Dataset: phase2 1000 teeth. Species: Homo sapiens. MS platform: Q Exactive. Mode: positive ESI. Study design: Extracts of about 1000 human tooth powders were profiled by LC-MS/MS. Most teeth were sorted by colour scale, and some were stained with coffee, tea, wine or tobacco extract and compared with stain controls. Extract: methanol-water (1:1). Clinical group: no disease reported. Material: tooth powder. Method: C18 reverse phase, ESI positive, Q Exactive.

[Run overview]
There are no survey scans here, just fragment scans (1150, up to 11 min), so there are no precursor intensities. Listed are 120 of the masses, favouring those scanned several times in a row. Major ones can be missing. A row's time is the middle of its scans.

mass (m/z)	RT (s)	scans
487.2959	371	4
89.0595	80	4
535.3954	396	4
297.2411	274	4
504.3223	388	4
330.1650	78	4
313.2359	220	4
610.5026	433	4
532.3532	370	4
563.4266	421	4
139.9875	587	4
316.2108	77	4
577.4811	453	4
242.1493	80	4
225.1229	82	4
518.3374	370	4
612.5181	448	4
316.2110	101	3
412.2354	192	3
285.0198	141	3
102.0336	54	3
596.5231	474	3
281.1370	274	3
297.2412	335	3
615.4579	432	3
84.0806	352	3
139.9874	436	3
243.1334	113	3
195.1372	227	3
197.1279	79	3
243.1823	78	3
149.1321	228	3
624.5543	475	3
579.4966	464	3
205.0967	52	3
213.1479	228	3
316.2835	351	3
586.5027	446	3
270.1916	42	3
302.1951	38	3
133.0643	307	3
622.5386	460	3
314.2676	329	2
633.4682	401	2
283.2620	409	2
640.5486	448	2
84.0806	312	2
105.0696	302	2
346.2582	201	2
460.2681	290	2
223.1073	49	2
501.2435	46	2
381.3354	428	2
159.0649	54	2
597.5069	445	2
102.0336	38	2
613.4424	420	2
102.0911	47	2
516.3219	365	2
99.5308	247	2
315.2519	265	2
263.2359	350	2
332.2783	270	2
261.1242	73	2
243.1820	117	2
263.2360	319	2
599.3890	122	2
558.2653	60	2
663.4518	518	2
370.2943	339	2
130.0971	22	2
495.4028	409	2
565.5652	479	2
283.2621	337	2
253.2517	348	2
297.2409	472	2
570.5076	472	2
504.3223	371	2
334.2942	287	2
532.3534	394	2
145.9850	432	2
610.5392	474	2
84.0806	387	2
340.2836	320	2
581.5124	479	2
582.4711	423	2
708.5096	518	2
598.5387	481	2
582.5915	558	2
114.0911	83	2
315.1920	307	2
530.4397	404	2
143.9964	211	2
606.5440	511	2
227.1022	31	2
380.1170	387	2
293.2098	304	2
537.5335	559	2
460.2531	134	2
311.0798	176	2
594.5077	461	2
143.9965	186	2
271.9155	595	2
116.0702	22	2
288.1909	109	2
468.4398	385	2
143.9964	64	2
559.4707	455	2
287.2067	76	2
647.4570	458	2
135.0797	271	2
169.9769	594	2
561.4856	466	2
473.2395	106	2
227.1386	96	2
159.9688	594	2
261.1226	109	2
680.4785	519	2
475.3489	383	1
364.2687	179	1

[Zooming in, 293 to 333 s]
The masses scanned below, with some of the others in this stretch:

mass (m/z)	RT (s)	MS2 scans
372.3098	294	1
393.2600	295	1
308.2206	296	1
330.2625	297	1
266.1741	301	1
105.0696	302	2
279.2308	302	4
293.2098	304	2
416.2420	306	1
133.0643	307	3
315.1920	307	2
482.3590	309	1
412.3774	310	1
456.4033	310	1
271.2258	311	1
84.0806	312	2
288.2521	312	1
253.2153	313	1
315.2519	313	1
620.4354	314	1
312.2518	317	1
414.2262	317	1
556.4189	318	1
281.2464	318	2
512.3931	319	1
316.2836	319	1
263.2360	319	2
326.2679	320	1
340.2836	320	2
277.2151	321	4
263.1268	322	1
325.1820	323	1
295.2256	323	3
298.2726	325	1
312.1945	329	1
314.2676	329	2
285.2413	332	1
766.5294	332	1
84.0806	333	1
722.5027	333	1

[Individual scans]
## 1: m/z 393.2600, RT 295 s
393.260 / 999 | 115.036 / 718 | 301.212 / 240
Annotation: C21H38NaO5+; most likely C21H38O5 as [M+Na]+. No structure assigned. (p = 0.95).
Ranked candidates for C21H38O5 [M+Na]+: 2-(2,3-dihydroxypropoxy)octadeca-9,12-dienoic acid, CCCCCC=CCC=CCCCCCCC(OCC(O)CO)C(=O)O: 0.12 | 3-(2,3-dihydroxypropoxy)octadeca-9,12-dienoic acid, CCCCCC=CCC=CCCCCCC(CC(=O)O)OCC(O)CO: 0.07 | 2,3-dihydroxypropyl (9Z,12Z)-octadeca-9,12-dieneperoxoate, CCCCCC=CCC=CCCCCCCCC(=O)OOCC(O)CO: 0.05 | none of these: 0.76
Peak formulas, by exact mass: m/z 393.260 precursor | m/z 301.212 C18H30NaO2+ (loss of C3H8O3) | m/z 115.036 C3H8NaO3+

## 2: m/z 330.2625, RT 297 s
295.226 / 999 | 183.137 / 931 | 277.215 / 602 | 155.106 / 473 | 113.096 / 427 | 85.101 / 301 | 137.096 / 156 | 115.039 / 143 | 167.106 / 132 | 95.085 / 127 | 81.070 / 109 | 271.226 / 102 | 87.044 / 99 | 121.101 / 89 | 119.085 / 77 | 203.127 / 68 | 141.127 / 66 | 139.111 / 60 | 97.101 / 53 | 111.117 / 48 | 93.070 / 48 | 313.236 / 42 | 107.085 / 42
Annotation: The ion is C18H36NO4+. (p = 1.00). Class: Fatty Acyls.
Peak formulas, by exact mass: m/z 313.236 C18H33O4+ (loss of NH3) | m/z 295.226 C18H31O3+ (loss of H2O + NH3) | m/z 277.215 C18H29O2+ (loss of 2 H2O + NH3) | m/z 271.226 C16H31O3+ (loss of C2H5NO) | m/z 203.127 C10H19O4+ | m/z 183.137 C11H19O2+ | m/z 167.106 C10H15O2+ | m/z 155.106 C9H15O2+ | m/z 141.127 C9H17O+ | m/z 139.111 C9H15O+ | m/z 137.096 C9H13O+ | m/z 121.101 C9H13+ | m/z 119.085 C9H11+ | m/z 115.039 C5H7O3+ | m/z 113.096 C7H13O+ | m/z 111.117 C8H15+ | m/z 107.085 C8H11+ | m/z 97.101 C7H13+ | m/z 95.085 C7H11+ | m/z 93.070 C7H9+ | m/z 87.044 C4H7O2+ | m/z 85.101 C6H13+ | m/z 81.070 C6H9+

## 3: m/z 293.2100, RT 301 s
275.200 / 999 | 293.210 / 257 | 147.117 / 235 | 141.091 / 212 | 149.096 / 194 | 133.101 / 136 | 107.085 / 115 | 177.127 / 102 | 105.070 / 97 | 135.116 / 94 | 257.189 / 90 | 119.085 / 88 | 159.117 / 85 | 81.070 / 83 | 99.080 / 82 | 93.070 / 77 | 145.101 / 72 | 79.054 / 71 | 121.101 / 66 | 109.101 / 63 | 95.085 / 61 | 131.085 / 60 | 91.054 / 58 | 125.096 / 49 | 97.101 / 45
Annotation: The ion is C18H29O3+. (p = 1.00). Class: Fatty Acyls.
Peak formulas, by exact mass: m/z 293.210 precursor | m/z 275.200 C18H27O2+ (loss of H2O) | m/z 257.189 C18H25O+ (loss of 2 H2O) | m/z 177.127 C12H17O+ | m/z 159.117 C12H15+ | m/z 149.096 C10H13O+ | m/z 147.117 C11H15+ | m/z 145.101 C11H13+ | m/z 141.091 C8H13O2+ | m/z 135.116 C10H15+ | m/z 133.101 C10H13+ | m/z 131.085 C10H11+ | m/z 125.096 C8H13O+ | m/z 121.101 C9H13+ | m/z 119.085 C9H11+ | m/z 109.101 C8H13+ | m/z 107.085 C8H11+ | m/z 105.070 C8H9+ | m/z 99.080 C6H11O+ | m/z 97.101 C7H13+ | m/z 95.085 C7H11+ | m/z 93.070 C7H9+ | m/z 91.054 C7H7+ | m/z 81.070 C6H9+ | m/z 79.054 C6H7+

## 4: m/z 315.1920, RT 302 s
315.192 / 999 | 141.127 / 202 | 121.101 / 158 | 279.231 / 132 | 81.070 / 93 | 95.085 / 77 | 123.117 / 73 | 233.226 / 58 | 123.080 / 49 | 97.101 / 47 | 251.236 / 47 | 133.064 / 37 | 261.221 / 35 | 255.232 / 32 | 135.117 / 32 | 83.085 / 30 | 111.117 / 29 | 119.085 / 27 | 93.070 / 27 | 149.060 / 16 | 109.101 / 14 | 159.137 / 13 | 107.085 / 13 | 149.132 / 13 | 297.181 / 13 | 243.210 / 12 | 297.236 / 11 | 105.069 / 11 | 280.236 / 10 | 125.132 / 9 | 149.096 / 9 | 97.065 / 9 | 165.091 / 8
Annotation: The ion is C18H28NaO3+. This ion alone may not settle the call. (p = 0.94).
Peak formulas, by exact mass: m/z 315.192 precursor | m/z 297.181 C18H26NaO2+ (loss of H2O) | m/z 165.091 C10H13O2+ | m/z 159.137 C9H19O2+ | m/z 149.132 C11H17+ | m/z 149.096 C10H13O+ | m/z 149.060 C9H9O2+ | m/z 141.127 C9H17O+ | m/z 135.117 C10H15+ | m/z 133.064 C9H9O+ | m/z 125.132 C9H17+ | m/z 123.117 C9H15+ | m/z 123.080 C8H11O+ | m/z 121.101 C9H13+ | m/z 119.085 C9H11+ | m/z 111.117 C8H15+ | m/z 109.101 C8H13+ | m/z 107.085 C8H11+ | m/z 105.069 C8H9+ | m/z 97.101 C7H13+ | m/z 97.065 C6H9O+ | m/z 95.085 C7H11+ | m/z 93.070 C7H9+ | m/z 83.085 C6H11+ | m/z 81.070 C6H9+

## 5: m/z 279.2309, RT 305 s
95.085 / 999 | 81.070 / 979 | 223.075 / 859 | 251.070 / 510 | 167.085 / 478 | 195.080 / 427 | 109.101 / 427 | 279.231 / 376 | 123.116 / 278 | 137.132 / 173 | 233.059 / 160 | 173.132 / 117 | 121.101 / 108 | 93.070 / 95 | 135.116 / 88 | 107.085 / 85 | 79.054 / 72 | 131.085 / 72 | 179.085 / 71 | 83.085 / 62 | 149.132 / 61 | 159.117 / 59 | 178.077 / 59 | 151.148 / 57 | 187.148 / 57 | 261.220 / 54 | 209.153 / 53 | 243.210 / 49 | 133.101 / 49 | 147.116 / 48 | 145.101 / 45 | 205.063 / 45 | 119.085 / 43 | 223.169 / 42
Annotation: The ion is C18H31O2+. (p = 1.00).
Peak formulas, by exact mass: m/z 279.231 precursor | m/z 261.220 C18H29O+ (loss of H2O) | m/z 243.210 C18H27+ (loss of 2 H2O) | m/z 223.169 C14H23O2+ (loss of C4H8) | m/z 209.153 C13H21O2+ (loss of C5H10) | m/z 151.148 C11H19+ | m/z 149.132 C11H17+ | m/z 147.116 C11H15+ | m/z 145.101 C11H13+ | m/z 137.132 C10H17+ | m/z 135.116 C10H15+ | m/z 133.101 C10H13+ | m/z 131.085 C10H11+ | m/z 123.116 C9H15+ | m/z 121.101 C9H13+ | m/z 119.085 C9H11+ | m/z 109.101 C8H13+ | m/z 107.085 C8H11+ | m/z 95.085 C7H11+ | m/z 93.070 C7H9+ | m/z 83.085 C6H11+ | m/z 81.070 C6H9+ | m/z 79.054 C6H7+

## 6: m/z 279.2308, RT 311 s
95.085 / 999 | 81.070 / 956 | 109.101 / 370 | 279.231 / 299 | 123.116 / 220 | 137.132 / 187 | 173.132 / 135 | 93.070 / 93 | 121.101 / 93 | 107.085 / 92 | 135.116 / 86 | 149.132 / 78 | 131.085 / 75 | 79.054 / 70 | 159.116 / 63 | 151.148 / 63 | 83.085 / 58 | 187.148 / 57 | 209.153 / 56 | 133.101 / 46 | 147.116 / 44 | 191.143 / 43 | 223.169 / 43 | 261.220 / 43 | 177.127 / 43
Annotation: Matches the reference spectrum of FA 18:3: C18H30O2, ion [M+H]+. Class: fatty acid.
Peak formulas, by exact mass: m/z 279.231 precursor | m/z 261.220 C18H29O+ (loss of H2O) | m/z 223.169 C14H23O2+ (loss of C4H8) | m/z 209.153 C13H21O2+ (loss of C5H10) | m/z 191.143 C13H19O+ (loss of C5H12O) | m/z 177.127 C12H17O+ | m/z 151.148 C11H19+ | m/z 149.132 C11H17+ | m/z 147.116 C11H15+ | m/z 137.132 C10H17+ | m/z 135.116 C10H15+ | m/z 133.101 C10H13+ | m/z 131.085 C10H11+ | m/z 123.116 C9H15+ | m/z 121.101 C9H13+ | m/z 109.101 C8H13+ | m/z 107.085 C8H11+ | m/z 95.085 C7H11+ | m/z 93.070 C7H9+ | m/z 83.085 C6H11+ | m/z 81.070 C6H9+ | m/z 79.054 C6H7+

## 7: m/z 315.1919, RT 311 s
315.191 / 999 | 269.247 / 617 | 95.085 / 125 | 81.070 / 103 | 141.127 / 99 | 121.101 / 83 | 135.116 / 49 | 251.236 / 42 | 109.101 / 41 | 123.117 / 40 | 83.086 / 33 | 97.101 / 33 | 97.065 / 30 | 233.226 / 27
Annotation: The ion is C18H28NaO3+. This ion alone may not settle the call.

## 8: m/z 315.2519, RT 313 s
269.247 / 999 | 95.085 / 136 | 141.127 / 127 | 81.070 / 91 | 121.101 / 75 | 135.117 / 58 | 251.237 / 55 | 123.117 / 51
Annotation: C18H35O4+; most likely C18H34O4 as [M+H]+. No structure assigned. (p = 0.71). Class: Fatty Acyls.
Peak formulas, by exact mass: m/z 269.247 C17H33O2+ (loss of CH2O2) | m/z 251.237 C17H31O+ (loss of CH2O2 + H2O) | m/z 141.127 C9H17O+ | m/z 135.117 C10H15+ | m/z 123.117 C9H15+ | m/z 121.101 C9H13+ | m/z 95.085 C7H11+ | m/z 81.070 C6H9+

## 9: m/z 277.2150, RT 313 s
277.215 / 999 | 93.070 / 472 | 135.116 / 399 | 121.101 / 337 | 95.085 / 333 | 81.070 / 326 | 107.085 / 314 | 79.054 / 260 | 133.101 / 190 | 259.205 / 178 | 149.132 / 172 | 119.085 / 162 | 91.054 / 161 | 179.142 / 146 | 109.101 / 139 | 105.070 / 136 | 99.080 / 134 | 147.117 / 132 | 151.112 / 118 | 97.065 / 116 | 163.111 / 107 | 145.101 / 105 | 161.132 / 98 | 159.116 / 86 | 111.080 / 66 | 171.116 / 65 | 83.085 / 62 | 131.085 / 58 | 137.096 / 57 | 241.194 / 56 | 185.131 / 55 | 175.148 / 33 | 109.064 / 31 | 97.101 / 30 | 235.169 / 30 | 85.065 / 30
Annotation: The ion is C18H29O2+. Possibly formed in the source. (p = 1.00).
Peak formulas, by exact mass: m/z 277.215 precursor | m/z 259.205 C18H27O+ (loss of H2O) | m/z 241.194 C18H25+ (loss of 2 H2O) | m/z 235.169 C15H23O2+ (loss of C3H6) | m/z 179.142 C12H19O+ (loss of C6H10O) | m/z 175.148 C13H19+ | m/z 163.111 C11H15O+ | m/z 161.132 C12H17+ | m/z 159.116 C12H15+ | m/z 151.112 C10H15O+ | m/z 149.132 C11H17+ | m/z 147.117 C11H15+ | m/z 145.101 C11H13+ | m/z 137.096 C9H13O+ | m/z 135.116 C10H15+ | m/z 133.101 C10H13+ | m/z 131.085 C10H11+ | m/z 121.101 C9H13+ | m/z 119.085 C9H11+ | m/z 111.080 C7H11O+ | m/z 109.101 C8H13+ | m/z 109.064 C7H9O+ | m/z 107.085 C8H11+ | m/z 105.070 C8H9+ | m/z 99.080 C6H11O+ | m/z 97.101 C7H13+ | m/z 97.065 C6H9O+ | m/z 95.085 C7H11+ | m/z 93.070 C7H9+ | m/z 91.054 C7H7+ | m/z 85.065 C5H9O+ | m/z 83.085 C6H11+ | m/z 81.070 C6H9+ | m/z 79.054 C6H7+

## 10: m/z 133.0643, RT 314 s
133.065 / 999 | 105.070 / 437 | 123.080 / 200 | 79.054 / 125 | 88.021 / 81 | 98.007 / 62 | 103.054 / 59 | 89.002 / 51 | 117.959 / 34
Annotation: The ion is C9H9O+. (p = 1.00).
Peak formulas, by exact mass: m/z 133.065 precursor | m/z 105.070 C8H9+ (loss of CO) | m/z 103.054 C8H7+ (loss of CH2O) | m/z 79.054 C6H7+ (loss of C3H2O)

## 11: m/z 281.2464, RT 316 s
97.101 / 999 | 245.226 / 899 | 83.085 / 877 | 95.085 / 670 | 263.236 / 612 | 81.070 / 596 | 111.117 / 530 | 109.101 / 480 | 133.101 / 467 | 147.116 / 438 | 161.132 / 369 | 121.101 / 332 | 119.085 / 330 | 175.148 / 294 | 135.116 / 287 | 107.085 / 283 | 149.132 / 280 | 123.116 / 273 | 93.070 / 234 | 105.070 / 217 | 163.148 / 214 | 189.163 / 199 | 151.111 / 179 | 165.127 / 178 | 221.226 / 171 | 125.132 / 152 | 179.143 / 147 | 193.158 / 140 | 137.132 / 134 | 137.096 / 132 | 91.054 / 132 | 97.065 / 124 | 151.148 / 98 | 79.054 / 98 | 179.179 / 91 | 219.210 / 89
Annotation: The ion is C18H33O2+. (p = 1.00). Class: Fatty Acyls.
Peak formulas, by exact mass: m/z 263.236 C18H31O+ (loss of H2O) | m/z 245.226 C18H29+ (loss of 2 H2O) | m/z 221.226 C16H29+ (loss of C2H4O2) | m/z 219.210 C16H27+ (loss of C2H6O2) | m/z 193.158 C13H21O+ (loss of C5H12O) | m/z 179.179 C13H23+ | m/z 179.143 C12H19O+ | m/z 165.127 C11H17O+ | m/z 163.148 C12H19+ | m/z 151.148 C11H19+ | m/z 151.111 C10H15O+ | m/z 149.132 C11H17+ | m/z 147.116 C11H15+ | m/z 137.132 C10H17+ | m/z 137.096 C9H13O+ | m/z 135.116 C10H15+ | m/z 133.101 C10H13+ | m/z 125.132 C9H17+ | m/z 123.116 C9H15+ | m/z 121.101 C9H13+ | m/z 119.085 C9H11+ | m/z 111.117 C8H15+ | m/z 109.101 C8H13+ | m/z 107.085 C8H11+ | m/z 105.070 C8H9+ | m/z 97.101 C7H13+ | m/z 97.065 C6H9O+ | m/z 95.085 C7H11+ | m/z 93.070 C7H9+ | m/z 91.054 C7H7+ | m/z 83.085 C6H11+ | m/z 81.070 C6H9+ | m/z 79.054 C6H7+

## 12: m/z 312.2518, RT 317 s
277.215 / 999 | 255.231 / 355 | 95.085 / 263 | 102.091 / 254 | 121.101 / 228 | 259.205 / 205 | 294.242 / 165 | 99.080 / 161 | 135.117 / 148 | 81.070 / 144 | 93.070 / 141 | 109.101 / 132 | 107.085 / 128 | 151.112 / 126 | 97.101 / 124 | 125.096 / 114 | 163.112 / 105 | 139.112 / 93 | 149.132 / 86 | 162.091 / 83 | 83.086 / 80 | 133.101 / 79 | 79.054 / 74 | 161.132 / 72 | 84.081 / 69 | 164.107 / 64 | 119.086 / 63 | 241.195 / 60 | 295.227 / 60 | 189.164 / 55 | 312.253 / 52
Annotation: The ion is C18H34NO3+. (p = 1.00).
Peak formulas, by exact mass: m/z 312.253 precursor | m/z 295.227 C18H31O3+ (loss of NH3) | m/z 294.242 C18H32NO2+ (loss of H2O) | m/z 277.215 C18H29O2+ (loss of H2O + NH3) | m/z 259.205 C18H27O+ (loss of 2 H2O + NH3) | m/z 255.231 C16H31O2+ (loss of C2H3NO) | m/z 241.195 C18H25+ | m/z 164.107 C10H14NO+ | m/z 163.112 C11H15O+ | m/z 162.091 C10H12NO+ | m/z 161.132 C12H17+ | m/z 151.112 C10H15O+ | m/z 149.132 C11H17+ | m/z 139.112 C9H15O+ | m/z 135.117 C10H15+ | m/z 133.101 C10H13+ | m/z 125.096 C8H13O+ | m/z 121.101 C9H13+ | m/z 119.086 C9H11+ | m/z 109.101 C8H13+ | m/z 107.085 C8H11+ | m/z 99.080 C6H11O+ | m/z 97.101 C7H13+ | m/z 95.085 C7H11+ | m/z 93.070 C7H9+ | m/z 83.086 C6H11+ | m/z 81.070 C6H9+ | m/z 79.054 C6H7+

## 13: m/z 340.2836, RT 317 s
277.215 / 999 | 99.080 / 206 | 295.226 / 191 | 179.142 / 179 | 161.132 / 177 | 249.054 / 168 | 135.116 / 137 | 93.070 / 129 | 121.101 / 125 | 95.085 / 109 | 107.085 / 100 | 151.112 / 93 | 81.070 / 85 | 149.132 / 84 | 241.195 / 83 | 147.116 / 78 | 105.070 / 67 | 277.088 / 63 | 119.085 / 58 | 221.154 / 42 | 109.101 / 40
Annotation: C20H38NO3+; most likely C20H34O3 as [M+NH4]+. No structure assigned. (p = 0.90).
Peak formulas, by exact mass: m/z 295.226 C18H31O3+ (loss of C2H7N) | m/z 277.215 C18H29O2+ | m/z 241.195 C18H25+ | m/z 179.142 C12H19O+ | m/z 161.132 C12H17+ | m/z 151.112 C10H15O+ | m/z 149.132 C11H17+ | m/z 147.116 C11H15+ | m/z 135.116 C10H15+ | m/z 121.101 C9H13+ | m/z 119.085 C9H11+ | m/z 109.101 C8H13+ | m/z 107.085 C8H11+ | m/z 105.070 C8H9+ | m/z 99.080 C6H11O+ | m/z 95.085 C7H11+ | m/z 93.070 C7H9+ | m/z 81.070 C6H9+

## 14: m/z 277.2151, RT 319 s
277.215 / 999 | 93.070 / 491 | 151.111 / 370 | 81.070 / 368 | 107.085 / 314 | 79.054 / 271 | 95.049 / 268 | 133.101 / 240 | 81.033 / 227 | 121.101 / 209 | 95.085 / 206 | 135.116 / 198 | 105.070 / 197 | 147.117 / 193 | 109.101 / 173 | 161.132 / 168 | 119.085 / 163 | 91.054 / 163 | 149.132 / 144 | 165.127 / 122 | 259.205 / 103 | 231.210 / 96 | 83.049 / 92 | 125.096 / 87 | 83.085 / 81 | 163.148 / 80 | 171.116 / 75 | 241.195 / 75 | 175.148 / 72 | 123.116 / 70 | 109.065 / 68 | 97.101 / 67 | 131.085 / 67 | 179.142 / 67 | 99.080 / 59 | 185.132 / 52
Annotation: The ion is C18H29O2+. (p = 1.00).
Peak formulas, by exact mass: m/z 277.215 precursor | m/z 259.205 C18H27O+ (loss of H2O) | m/z 241.195 C18H25+ (loss of 2 H2O) | m/z 231.210 C17H27+ (loss of CH2O2) | m/z 179.142 C12H19O+ (loss of C6H10O) | m/z 175.148 C13H19+ | m/z 165.127 C11H17O+ | m/z 163.148 C12H19+ | m/z 161.132 C12H17+ | m/z 151.111 C10H15O+ | m/z 149.132 C11H17+ | m/z 147.117 C11H15+ | m/z 135.116 C10H15+ | m/z 133.101 C10H13+ | m/z 131.085 C10H11+ | m/z 125.096 C8H13O+ | m/z 123.116 C9H15+ | m/z 121.101 C9H13+ | m/z 119.085 C9H11+ | m/z 109.101 C8H13+ | m/z 109.065 C7H9O+ | m/z 107.085 C8H11+ | m/z 105.070 C8H9+ | m/z 99.080 C6H11O+ | m/z 97.101 C7H13+ | m/z 95.085 C7H11+ | m/z 95.049 C6H7O+ | m/z 93.070 C7H9+ | m/z 91.054 C7H7+ | m/z 83.085 C6H11+ | m/z 83.049 C5H7O+ | m/z 81.070 C6H9+ | m/z 81.033 C5H5O+ | m/z 79.054 C6H7+

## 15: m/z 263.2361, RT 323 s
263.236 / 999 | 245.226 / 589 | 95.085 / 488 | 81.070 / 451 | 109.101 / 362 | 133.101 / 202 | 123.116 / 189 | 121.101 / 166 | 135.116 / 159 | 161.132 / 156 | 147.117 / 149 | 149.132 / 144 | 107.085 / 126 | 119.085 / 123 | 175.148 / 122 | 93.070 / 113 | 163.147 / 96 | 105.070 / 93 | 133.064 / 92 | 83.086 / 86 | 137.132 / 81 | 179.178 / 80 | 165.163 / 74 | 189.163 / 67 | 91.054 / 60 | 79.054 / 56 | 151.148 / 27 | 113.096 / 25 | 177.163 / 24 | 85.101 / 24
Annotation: The ion is C18H31O+. (p = 1.00). Class: Fatty Acyls.
Peak formulas, by exact mass: m/z 263.236 precursor | m/z 245.226 C18H29+ (loss of H2O) | m/z 189.163 C14H21+ (loss of C4H10O) | m/z 179.178 C13H23+ (loss of C5H8O) | m/z 177.163 C13H21+ (loss of C5H10O) | m/z 175.148 C13H19+ (loss of C5H12O) | m/z 165.163 C12H21+ (loss of C6H10O) | m/z 163.147 C12H19+ | m/z 161.132 C12H17+ | m/z 151.148 C11H19+ | m/z 149.132 C11H17+ | m/z 147.117 C11H15+ | m/z 137.132 C10H17+ | m/z 135.116 C10H15+ | m/z 133.101 C10H13+ | m/z 123.116 C9H15+ | m/z 121.101 C9H13+ | m/z 119.085 C9H11+ | m/z 113.096 C7H13O+ | m/z 109.101 C8H13+ | m/z 107.085 C8H11+ | m/z 105.070 C8H9+ | m/z 95.085 C7H11+ | m/z 93.070 C7H9+ | m/z 91.054 C7H7+ | m/z 85.101 C6H13+ | m/z 83.086 C6H11+ | m/z 81.070 C6H9+ | m/z 79.054 C6H7+

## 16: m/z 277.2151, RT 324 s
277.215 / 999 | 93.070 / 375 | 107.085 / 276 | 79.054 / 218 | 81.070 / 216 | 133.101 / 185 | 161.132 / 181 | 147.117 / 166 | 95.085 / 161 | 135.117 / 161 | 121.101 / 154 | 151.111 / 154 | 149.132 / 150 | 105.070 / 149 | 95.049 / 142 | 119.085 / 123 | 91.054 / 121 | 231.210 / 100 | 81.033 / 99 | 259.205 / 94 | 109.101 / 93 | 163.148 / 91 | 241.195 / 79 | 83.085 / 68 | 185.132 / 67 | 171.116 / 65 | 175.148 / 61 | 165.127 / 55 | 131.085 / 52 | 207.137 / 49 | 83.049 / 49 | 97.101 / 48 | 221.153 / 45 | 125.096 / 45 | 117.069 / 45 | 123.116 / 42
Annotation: The ion is C18H29O2+. (p = 1.00).
Peak formulas, by exact mass: m/z 277.215 precursor | m/z 259.205 C18H27O+ (loss of H2O) | m/z 241.195 C18H25+ (loss of 2 H2O) | m/z 231.210 C17H27+ (loss of CH2O2) | m/z 221.153 C14H21O2+ (loss of C4H8) | m/z 207.137 C13H19O2+ (loss of C5H10) | m/z 175.148 C13H19+ | m/z 165.127 C11H17O+ | m/z 163.148 C12H19+ | m/z 161.132 C12H17+ | m/z 151.111 C10H15O+ | m/z 149.132 C11H17+ | m/z 147.117 C11H15+ | m/z 135.117 C10H15+ | m/z 133.101 C10H13+ | m/z 131.085 C10H11+ | m/z 125.096 C8H13O+ | m/z 123.116 C9H15+ | m/z 121.101 C9H13+ | m/z 119.085 C9H11+ | m/z 117.069 C9H9+ | m/z 109.101 C8H13+ | m/z 107.085 C8H11+ | m/z 105.070 C8H9+ | m/z 97.101 C7H13+ | m/z 95.085 C7H11+ | m/z 95.049 C6H7O+ | m/z 93.070 C7H9+ | m/z 91.054 C7H7+ | m/z 83.085 C6H11+ | m/z 83.049 C5H7O+ | m/z 81.070 C6H9+ | m/z 81.033 C5H5O+ | m/z 79.054 C6H7+

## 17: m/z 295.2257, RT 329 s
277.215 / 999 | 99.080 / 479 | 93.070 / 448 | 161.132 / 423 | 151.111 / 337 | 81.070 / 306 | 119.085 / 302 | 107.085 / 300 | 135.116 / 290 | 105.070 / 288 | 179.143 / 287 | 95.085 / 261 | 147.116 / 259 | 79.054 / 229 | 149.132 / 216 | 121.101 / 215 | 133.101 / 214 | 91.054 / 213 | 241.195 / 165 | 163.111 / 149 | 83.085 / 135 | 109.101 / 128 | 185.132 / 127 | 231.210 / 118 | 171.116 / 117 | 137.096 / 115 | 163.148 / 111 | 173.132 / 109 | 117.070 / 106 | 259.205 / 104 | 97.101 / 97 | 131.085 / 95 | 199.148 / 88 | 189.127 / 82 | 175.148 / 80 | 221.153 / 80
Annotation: The ion is C18H31O3+. (p = 1.00).
Peak formulas, by exact mass: m/z 277.215 C18H29O2+ (loss of H2O) | m/z 259.205 C18H27O+ (loss of 2 H2O) | m/z 241.195 C18H25+ (loss of 3 H2O) | m/z 231.210 C17H27+ (loss of CH2O2 + H2O) | m/z 221.153 C14H21O2+ (loss of C4H10O) | m/z 199.148 C15H19+ | m/z 179.143 C12H19O+ | m/z 175.148 C13H19+ | m/z 163.148 C12H19+ | m/z 163.111 C11H15O+ | m/z 161.132 C12H17+ | m/z 151.111 C10H15O+ | m/z 149.132 C11H17+ | m/z 147.116 C11H15+ | m/z 137.096 C9H13O+ | m/z 135.116 C10H15+ | m/z 133.101 C10H13+ | m/z 131.085 C10H11+ | m/z 121.101 C9H13+ | m/z 119.085 C9H11+ | m/z 117.070 C9H9+ | m/z 109.101 C8H13+ | m/z 107.085 C8H11+ | m/z 105.070 C8H9+ | m/z 99.080 C6H11O+ | m/z 97.101 C7H13+ | m/z 95.085 C7H11+ | m/z 93.070 C7H9+ | m/z 91.054 C7H7+ | m/z 83.085 C6H11+ | m/z 81.070 C6H9+ | m/z 79.054 C6H7+

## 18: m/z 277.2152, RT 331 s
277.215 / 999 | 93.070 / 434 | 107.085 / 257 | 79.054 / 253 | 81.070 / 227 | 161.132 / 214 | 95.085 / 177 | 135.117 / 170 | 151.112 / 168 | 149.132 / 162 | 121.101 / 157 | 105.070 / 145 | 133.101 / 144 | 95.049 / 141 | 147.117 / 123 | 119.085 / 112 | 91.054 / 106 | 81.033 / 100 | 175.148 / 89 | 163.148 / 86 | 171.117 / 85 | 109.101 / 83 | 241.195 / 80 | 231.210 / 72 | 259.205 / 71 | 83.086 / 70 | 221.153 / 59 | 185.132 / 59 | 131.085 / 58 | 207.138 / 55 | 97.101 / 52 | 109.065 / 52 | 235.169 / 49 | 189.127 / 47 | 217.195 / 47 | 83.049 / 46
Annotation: The ion is C18H29O2+. (p = 1.00).
Peak formulas, by exact mass: m/z 277.215 precursor | m/z 259.205 C18H27O+ (loss of H2O) | m/z 241.195 C18H25+ (loss of 2 H2O) | m/z 235.169 C15H23O2+ (loss of C3H6) | m/z 231.210 C17H27+ (loss of CH2O2) | m/z 221.153 C14H21O2+ (loss of C4H8) | m/z 217.195 C16H25+ (loss of C2H4O2) | m/z 207.138 C13H19O2+ (loss of C5H10) | m/z 189.127 C13H17O+ (loss of C5H12O) | m/z 175.148 C13H19+ | m/z 163.148 C12H19+ | m/z 161.132 C12H17+ | m/z 151.112 C10H15O+ | m/z 149.132 C11H17+ | m/z 147.117 C11H15+ | m/z 135.117 C10H15+ | m/z 133.101 C10H13+ | m/z 131.085 C10H11+ | m/z 121.101 C9H13+ | m/z 119.085 C9H11+ | m/z 109.101 C8H13+ | m/z 109.065 C7H9O+ | m/z 107.085 C8H11+ | m/z 105.070 C8H9+ | m/z 97.101 C7H13+ | m/z 95.085 C7H11+ | m/z 95.049 C6H7O+ | m/z 93.070 C7H9+ | m/z 91.054 C7H7+ | m/z 83.086 C6H11+ | m/z 83.049 C5H7O+ | m/z 81.070 C6H9+ | m/z 81.033 C5H5O+ | m/z 79.054 C6H7+

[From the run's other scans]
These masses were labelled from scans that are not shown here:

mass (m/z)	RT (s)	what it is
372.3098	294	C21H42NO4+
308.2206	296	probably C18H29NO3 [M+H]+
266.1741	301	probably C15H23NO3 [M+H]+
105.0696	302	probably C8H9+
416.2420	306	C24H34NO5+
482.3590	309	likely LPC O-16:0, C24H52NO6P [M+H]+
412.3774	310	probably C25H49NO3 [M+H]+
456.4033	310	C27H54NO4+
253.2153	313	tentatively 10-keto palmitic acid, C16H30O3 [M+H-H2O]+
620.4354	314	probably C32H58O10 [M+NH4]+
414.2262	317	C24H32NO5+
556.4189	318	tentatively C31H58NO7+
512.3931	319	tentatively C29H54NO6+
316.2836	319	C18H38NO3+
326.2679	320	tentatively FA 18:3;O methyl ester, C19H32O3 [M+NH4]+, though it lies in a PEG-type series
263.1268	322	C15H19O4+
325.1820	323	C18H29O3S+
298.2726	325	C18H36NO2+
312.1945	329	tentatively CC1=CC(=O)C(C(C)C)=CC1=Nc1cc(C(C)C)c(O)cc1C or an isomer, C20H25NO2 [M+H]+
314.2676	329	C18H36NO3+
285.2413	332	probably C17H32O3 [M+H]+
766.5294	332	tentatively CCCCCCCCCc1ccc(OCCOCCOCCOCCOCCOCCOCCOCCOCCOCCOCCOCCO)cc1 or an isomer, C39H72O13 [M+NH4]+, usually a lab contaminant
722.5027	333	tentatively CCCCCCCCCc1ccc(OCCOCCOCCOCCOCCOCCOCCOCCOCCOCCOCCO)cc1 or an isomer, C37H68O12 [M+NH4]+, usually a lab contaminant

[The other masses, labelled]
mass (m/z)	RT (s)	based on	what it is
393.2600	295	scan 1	probably C21H38O5 [M+Na]+
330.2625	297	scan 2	C18H36NO4+
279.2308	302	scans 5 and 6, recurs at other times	putatively FA 18:3, C18H30O2 [M+H]+ (perhaps background, or a peak's tail)
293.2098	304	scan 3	C18H29O3+
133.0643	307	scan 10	C9H9O+
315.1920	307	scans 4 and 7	probably C18H28NaO3+
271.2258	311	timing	probably [M+H]+ of the molecule that gives 253.2153 (tentatively 10-keto palmitic acid)
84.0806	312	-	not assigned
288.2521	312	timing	probably [M+NH4]+ of the molecule that gives 253.2153 (tentatively 10-keto palmitic acid)
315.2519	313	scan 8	probably C18H34O4 [M+H]+
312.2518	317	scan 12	C18H34NO3+
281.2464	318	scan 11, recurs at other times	C18H33O2+ (perhaps background, or a peak's tail)
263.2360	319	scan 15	C18H31O+
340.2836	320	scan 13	probably C20H34O3 [M+NH4]+
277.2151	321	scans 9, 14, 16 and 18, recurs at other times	C18H29O2+ (perhaps background, or a peak's tail)
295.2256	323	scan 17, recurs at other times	C18H31O3+ (perhaps background, or a peak's tail)
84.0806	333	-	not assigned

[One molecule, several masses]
- At 313 s, 3 masses probably come from one molecule, tentatively 10-keto palmitic acid (C16H30O3): 253.2153 [M+H-H2O]+, 271.2258 [M+H]+ and 288.2521 [M+NH4]+.